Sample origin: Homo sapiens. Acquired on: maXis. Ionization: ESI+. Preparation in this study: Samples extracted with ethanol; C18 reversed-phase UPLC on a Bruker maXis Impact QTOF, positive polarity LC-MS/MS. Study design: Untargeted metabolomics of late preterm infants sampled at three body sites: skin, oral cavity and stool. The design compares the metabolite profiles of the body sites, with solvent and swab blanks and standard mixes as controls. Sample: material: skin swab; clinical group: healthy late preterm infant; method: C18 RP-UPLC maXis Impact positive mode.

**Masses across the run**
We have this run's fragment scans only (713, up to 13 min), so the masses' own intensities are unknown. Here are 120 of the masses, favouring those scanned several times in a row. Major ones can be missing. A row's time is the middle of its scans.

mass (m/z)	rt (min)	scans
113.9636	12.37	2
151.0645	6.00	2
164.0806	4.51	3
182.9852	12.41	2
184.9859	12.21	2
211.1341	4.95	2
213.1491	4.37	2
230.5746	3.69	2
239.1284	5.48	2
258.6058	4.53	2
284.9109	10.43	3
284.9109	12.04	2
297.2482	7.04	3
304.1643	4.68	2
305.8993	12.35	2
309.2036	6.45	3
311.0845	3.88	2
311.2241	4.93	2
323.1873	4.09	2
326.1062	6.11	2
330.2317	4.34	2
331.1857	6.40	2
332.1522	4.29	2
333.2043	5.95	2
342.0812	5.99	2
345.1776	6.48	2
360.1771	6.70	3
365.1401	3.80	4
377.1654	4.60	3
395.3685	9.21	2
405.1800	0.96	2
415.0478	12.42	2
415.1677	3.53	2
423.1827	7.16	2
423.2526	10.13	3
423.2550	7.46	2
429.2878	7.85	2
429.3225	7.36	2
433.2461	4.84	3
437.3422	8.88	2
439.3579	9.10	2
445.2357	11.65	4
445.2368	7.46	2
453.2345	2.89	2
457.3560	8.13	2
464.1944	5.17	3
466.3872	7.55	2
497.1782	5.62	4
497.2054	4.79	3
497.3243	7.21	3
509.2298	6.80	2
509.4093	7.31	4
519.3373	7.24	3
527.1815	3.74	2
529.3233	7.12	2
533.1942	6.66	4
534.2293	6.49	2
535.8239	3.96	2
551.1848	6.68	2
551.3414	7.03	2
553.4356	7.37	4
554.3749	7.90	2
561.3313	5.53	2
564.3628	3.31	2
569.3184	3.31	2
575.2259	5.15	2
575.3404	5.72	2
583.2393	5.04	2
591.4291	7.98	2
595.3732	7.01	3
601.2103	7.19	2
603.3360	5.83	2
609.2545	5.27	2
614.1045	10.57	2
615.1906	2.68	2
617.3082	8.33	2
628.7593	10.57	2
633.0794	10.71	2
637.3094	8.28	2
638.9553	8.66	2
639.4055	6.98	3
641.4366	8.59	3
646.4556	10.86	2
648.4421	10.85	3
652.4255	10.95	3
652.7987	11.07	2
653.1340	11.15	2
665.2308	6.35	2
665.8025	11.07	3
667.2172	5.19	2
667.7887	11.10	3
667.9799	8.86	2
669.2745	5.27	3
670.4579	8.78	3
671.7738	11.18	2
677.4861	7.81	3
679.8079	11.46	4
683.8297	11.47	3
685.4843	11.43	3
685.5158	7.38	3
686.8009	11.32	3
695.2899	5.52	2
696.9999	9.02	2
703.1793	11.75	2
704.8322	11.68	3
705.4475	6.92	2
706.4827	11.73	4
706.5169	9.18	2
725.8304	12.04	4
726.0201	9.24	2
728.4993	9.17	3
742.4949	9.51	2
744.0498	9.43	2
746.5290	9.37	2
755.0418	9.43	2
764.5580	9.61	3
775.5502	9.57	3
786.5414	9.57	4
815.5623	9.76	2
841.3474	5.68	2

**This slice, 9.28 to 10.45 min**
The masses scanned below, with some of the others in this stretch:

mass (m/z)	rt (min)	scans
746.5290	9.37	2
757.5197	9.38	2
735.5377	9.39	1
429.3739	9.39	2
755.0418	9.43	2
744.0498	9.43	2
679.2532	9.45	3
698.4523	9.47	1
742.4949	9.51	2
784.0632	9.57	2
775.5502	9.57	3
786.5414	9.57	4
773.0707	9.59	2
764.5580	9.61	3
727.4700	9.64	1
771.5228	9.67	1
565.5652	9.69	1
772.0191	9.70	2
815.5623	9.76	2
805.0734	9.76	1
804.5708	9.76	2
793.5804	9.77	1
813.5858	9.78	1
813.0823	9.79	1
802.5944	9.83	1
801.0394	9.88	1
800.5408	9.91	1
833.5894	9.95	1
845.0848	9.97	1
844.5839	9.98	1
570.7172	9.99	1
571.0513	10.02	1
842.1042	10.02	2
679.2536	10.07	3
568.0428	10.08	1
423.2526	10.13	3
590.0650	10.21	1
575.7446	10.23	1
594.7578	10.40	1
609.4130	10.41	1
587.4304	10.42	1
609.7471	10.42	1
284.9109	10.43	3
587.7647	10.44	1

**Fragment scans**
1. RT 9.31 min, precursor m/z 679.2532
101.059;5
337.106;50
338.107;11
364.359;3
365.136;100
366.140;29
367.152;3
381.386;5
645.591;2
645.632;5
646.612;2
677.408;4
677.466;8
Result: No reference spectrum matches. Formula candidates: C40H39O10+, score 0.18.

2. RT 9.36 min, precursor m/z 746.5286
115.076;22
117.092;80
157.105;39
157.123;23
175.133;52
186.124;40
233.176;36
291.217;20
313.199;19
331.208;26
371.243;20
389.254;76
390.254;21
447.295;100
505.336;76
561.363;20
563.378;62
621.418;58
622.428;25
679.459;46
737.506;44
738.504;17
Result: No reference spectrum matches. Formula candidates: C40H77NO9P+, score 0.12.

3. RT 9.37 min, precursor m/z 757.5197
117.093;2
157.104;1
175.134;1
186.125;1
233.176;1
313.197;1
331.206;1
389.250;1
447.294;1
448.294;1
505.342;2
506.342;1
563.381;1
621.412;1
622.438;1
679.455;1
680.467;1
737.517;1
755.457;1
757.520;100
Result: Best ion formula, uncertain: C42H75N2NaO6P+. This ion alone may not settle the call.
Peak assignments:
- 117.093 C6H13O2+
- 175.134 C9H19O3+
- 186.125 C11H17NNa+
- 757.520 C42H75N2NaO6P+ precursor

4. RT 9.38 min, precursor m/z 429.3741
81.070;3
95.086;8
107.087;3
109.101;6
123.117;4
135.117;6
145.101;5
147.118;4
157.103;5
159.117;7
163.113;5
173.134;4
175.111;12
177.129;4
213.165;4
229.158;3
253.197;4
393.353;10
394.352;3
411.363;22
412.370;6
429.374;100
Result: [M+H]+ of C29H48O2; a weak lead is CCC(CCC(C)C1CCC2C3C(=O)C=C4CC(O)CCC4(C)C3CCC12C)C(C)C or something close to it. Likely class: Steroids and steroid derivatives.
Chance of each structure for C29H48O2 [M+H]+:
- CCC(CCC(C)C1CCC2C3C(=O)C=C4CC(O)CCC4(C)C3CCC12C)C(C)C: 24%
- 6alpha-hydroxystigmast-4-en-3-one, CCC(CCC(C)C1CCC2C3CC(O)C4=CC(=O)CCC4(C)C3CCC12C)C(C)C: 10%
- CCC(CCC(C)C1CCC2C3C(C=O)=C4CC(O)CCC4(C)C3CCC12C)C(C)C: 5%
- other: 61%
Peak assignments:
- 81.070 C6H9+
- 95.086 C7H11+
- 107.087 C8H11+
- 109.101 C8H13+
- 123.117 C9H15+
- 135.117 C10H15+
- 145.101 C11H13+
- 147.118 C11H15+
- 157.103 C12H13+
- 159.117 C12H15+
- 163.113 C11H15O+
- 173.134 C13H17+
- 175.111 C12H15O+
- 177.129 C12H17O+
- 213.165 C16H21+
- 229.158 C16H21O+
- 393.353 C29H45+ loss of 2 H2O
- 411.363 C29H47O+ loss of H2O
- 429.374 C29H49O2+ precursor

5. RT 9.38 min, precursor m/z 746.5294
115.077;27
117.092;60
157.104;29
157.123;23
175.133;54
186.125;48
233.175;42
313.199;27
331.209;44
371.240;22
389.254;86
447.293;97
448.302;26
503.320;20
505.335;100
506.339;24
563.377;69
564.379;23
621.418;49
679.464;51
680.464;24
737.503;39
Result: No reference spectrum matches. Formula candidates: C40H77NO9P+, score 0.08.

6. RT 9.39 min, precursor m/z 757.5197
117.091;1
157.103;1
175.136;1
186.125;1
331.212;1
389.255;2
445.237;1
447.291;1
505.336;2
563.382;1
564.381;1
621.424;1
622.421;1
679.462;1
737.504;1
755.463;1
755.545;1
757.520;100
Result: Best ion formula, uncertain: C42H75N2NaO6P+. This ion alone may not settle the call.
Peak assignments:
- 117.091 C6H13O2+
- 157.103 C12H13+
- 186.125 C11H17NNa+
- 757.520 C42H75N2NaO6P+ precursor

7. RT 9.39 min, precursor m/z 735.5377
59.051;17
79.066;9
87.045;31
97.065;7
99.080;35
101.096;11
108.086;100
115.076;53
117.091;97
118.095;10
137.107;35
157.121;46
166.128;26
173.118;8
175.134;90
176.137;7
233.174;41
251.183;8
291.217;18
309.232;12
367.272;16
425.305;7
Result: Best ion formula, uncertain: C42H76N2O6P+. This scan alone may not settle the call.
Peak assignments:
- 59.051 C3H7O+
- 87.045 C4H7O2+
- 97.065 C6H9O+
- 99.080 C6H11O+
- 101.096 C6H13O+
- 115.076 C6H11O2+
- 117.091 C6H13O2+
- 137.107 C8H13N2+
- 157.121 C9H17O2+
- 173.118 C9H17O3+

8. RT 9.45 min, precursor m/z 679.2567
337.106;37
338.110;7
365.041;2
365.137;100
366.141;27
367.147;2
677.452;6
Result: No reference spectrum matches. Formula candidates: C33H43O15+, score 0.29.

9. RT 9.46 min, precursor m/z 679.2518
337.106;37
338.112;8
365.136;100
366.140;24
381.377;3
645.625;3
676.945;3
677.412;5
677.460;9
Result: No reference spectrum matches. Formula candidates: C40H39O10+, score 0.20.

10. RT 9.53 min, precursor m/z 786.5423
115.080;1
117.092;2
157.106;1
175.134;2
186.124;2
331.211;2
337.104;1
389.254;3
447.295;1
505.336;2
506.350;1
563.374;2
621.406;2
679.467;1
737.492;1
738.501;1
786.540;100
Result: Best ion formula, uncertain: C44H78NNaO7P+. This ion alone may not settle the call.

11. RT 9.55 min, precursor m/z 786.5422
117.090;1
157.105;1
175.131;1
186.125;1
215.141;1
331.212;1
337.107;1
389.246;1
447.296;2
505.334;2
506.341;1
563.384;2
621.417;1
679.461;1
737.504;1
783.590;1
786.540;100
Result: Likely the lipid PC O-36:6 (C44H78NO7P, [M+Na]+). This ion alone may not settle the call.
Peak assignments:
- 117.090 C6H13O2+
- 186.125 C11H17NNa+
- 786.540 C44H78NNaO7P+ precursor

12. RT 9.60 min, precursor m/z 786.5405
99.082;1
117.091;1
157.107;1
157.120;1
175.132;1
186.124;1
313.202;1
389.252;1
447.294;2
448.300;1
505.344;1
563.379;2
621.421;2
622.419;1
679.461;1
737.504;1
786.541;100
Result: Best ion formula, uncertain: C44H78NNaO7P+. This ion alone may not settle the call.

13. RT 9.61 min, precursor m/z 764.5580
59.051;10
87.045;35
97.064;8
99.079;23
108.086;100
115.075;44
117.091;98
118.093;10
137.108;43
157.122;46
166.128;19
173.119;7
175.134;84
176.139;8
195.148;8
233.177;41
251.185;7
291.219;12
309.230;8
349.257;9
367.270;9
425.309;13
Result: Elutes with scan 11, and the two masses fit one molecule, C44H78NO7P, as [M+Na]+ there and [M+H]+ here. That would make the ion C44H79NO7P+.
Peak assignments:
- 59.051 C3H7O+
- 87.045 C4H7O2+
- 97.064 C6H9O+
- 99.079 C6H11O+
- 115.075 C6H11O2+
- 117.091 C6H13O2+
- 157.122 C9H17O2+
- 173.119 C9H17O3+
- 175.134 C9H19O3+
- 233.177 C12H25O4+
- 425.309 C28H41O3+

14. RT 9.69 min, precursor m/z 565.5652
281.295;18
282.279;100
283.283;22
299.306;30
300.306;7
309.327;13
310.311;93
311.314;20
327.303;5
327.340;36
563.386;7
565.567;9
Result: [M+H]+ of C36H72N2O2; probably N-[2-(hexadecanoylamino)ethyl]octadecanamide, CCCCCCCCCCCCCCCCCC(=O)NCCNC(=O)CCCCCCCCCCCCCCC or a near isomer. Likely class: Fatty Acyls.
Peak assignments:
- 281.295 C18H37N2+
- 282.279 C18H36NO+
- 299.306 C18H39N2O+
- 309.327 C20H41N2+
- 310.311 C20H40NO+
- 327.303 C19H39N2O2+
- 327.340 C20H43N2O+
- 565.567 C36H73N2O2+ precursor

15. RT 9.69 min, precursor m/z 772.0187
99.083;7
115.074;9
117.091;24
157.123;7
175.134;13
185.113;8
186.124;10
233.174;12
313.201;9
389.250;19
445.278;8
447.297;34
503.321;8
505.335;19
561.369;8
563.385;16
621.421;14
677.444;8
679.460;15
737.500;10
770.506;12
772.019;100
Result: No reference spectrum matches. No formula scored well. Small ions: 99.083 C6H11O+.

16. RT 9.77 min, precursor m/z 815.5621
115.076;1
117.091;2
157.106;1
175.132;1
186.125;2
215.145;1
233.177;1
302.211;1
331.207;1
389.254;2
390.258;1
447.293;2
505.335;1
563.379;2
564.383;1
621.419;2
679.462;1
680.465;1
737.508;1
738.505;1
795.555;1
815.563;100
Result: Best ion formula, uncertain: C46H81NaO8P+. This ion alone may not settle the call.
Peak assignments:
- 115.076 C6H11O2+
- 117.091 C6H13O2+
- 175.132 C9H19O3+
- 215.145 C15H19O+
- 233.177 C12H25O4+
- 563.379 C31H57NaO5P+
- 737.508 C40H75NaO8P+ loss of C6H6
- 815.563 C46H81NaO8P+ precursor

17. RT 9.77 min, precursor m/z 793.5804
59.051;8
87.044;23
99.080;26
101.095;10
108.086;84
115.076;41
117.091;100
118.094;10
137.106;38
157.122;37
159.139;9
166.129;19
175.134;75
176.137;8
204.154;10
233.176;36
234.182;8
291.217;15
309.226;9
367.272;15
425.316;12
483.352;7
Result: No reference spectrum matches. No formula scored well. Small ions: 87.044 C4H7O2+, 59.051 C3H7O+.

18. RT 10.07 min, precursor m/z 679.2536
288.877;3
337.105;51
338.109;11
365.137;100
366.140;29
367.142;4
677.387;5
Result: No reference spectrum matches. Formula candidates: C40H39O10+, score 0.15; C38H40NaO10+, score 0.12.

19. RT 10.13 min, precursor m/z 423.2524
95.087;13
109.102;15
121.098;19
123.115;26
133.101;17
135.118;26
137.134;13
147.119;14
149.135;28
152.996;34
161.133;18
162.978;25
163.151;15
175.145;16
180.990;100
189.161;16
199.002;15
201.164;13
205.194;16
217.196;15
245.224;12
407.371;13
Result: Ion C20H40O7P+, likely [M+H]+ of C20H39O7P; structure open. This scan alone may not settle the call.
Chance of each structure for C20H39O7P [M+H]+:
- dibutyl 2-dibutoxyphosphorylbutanedioate, CCCCOC(=O)CC(C(=O)OCCCC)P(=O)(OCCCC)OCCCC: 30%
- (1,4-dioctoxy-1,4-dioxobutan-2-yl)phosphonic acid, CCCCCCCCOC(=O)CC(C(=O)OCCCCCCCC)P(=O)(O)O: 11%
- other: 59%
Peak assignments:
- 95.087 C7H11+
- 109.102 C8H13+
- 133.101 C10H13+
- 135.118 C10H15+
- 137.134 C10H17+
- 147.119 C11H15+
- 149.135 C11H17+
- 152.996 C3H6O5P+
- 161.133 C12H17+
- 162.978 C4H4O5P+
- 180.990 C4H6O6P+
- 201.164 C15H21+
- 205.194 C15H25+
- 217.196 C16H25+
- 245.224 C18H29+

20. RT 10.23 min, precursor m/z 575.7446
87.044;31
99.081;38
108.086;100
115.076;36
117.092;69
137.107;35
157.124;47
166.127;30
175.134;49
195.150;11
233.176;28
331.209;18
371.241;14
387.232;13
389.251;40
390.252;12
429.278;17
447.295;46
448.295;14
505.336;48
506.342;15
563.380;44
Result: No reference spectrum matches. No formula scored well. Small ions: 87.044 C4H7O2+.

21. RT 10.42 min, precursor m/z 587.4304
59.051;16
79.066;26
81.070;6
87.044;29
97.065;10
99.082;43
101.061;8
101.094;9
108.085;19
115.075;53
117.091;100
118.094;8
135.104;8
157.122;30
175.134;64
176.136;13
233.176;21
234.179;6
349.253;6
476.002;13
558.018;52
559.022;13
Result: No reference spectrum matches. No formula scored well. Small ions: 87.044 C4H7O2+, 59.051 C3H7O+.

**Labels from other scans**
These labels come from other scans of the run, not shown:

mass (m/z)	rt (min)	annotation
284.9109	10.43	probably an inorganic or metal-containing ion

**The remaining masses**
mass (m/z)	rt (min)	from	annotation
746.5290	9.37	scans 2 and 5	unknown
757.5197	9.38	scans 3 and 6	tentatively C42H75N2NaO6P+
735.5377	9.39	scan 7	tentatively C42H76N2O6P+
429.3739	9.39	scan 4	tentatively CCC(CCC(C)C1CCC2C3C(=O)C=C4CC(O)CCC4(C)C3CCC12C)C(C)C or an isomer, C29H48O2 [M+H]+
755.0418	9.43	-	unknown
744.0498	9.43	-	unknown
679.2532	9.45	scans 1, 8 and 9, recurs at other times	unknown (perhaps background, or a peak's tail)
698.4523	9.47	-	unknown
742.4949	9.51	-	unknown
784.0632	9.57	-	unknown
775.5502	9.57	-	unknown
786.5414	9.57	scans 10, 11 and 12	likely PC O-36:6, C44H78NO7P [M+Na]+
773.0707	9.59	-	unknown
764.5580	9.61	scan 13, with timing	probably [M+H]+ of the molecule that gives 786.5414 (likely PC O-36:6)
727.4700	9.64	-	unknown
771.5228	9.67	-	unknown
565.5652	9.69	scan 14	likely N-[2-(hexadecanoylamino)ethyl]octadecanamide or an isomer, C36H72N2O2 [M+H]+, usually a lab contaminant
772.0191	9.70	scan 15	unknown
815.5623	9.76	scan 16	tentatively C46H81NaO8P+
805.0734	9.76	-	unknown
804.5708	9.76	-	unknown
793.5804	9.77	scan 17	unknown
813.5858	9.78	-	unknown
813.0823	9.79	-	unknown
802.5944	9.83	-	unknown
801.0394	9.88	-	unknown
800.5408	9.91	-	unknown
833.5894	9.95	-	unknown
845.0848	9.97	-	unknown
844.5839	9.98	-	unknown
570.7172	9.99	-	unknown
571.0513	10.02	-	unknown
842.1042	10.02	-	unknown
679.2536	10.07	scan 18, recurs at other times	unknown (perhaps background, or a peak's tail)
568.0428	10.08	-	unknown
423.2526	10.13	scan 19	probably C20H39O7P [M+H]+
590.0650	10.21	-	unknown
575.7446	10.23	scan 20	unknown
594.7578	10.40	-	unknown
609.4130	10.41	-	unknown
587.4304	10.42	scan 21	unknown
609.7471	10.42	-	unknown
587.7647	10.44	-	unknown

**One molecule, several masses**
- At 9.57 min, 2 masses probably come from one molecule, likely PC O-36:6 (C44H78NO7P): 786.5414 [M+Na]+ and 764.5580 [M+H]+.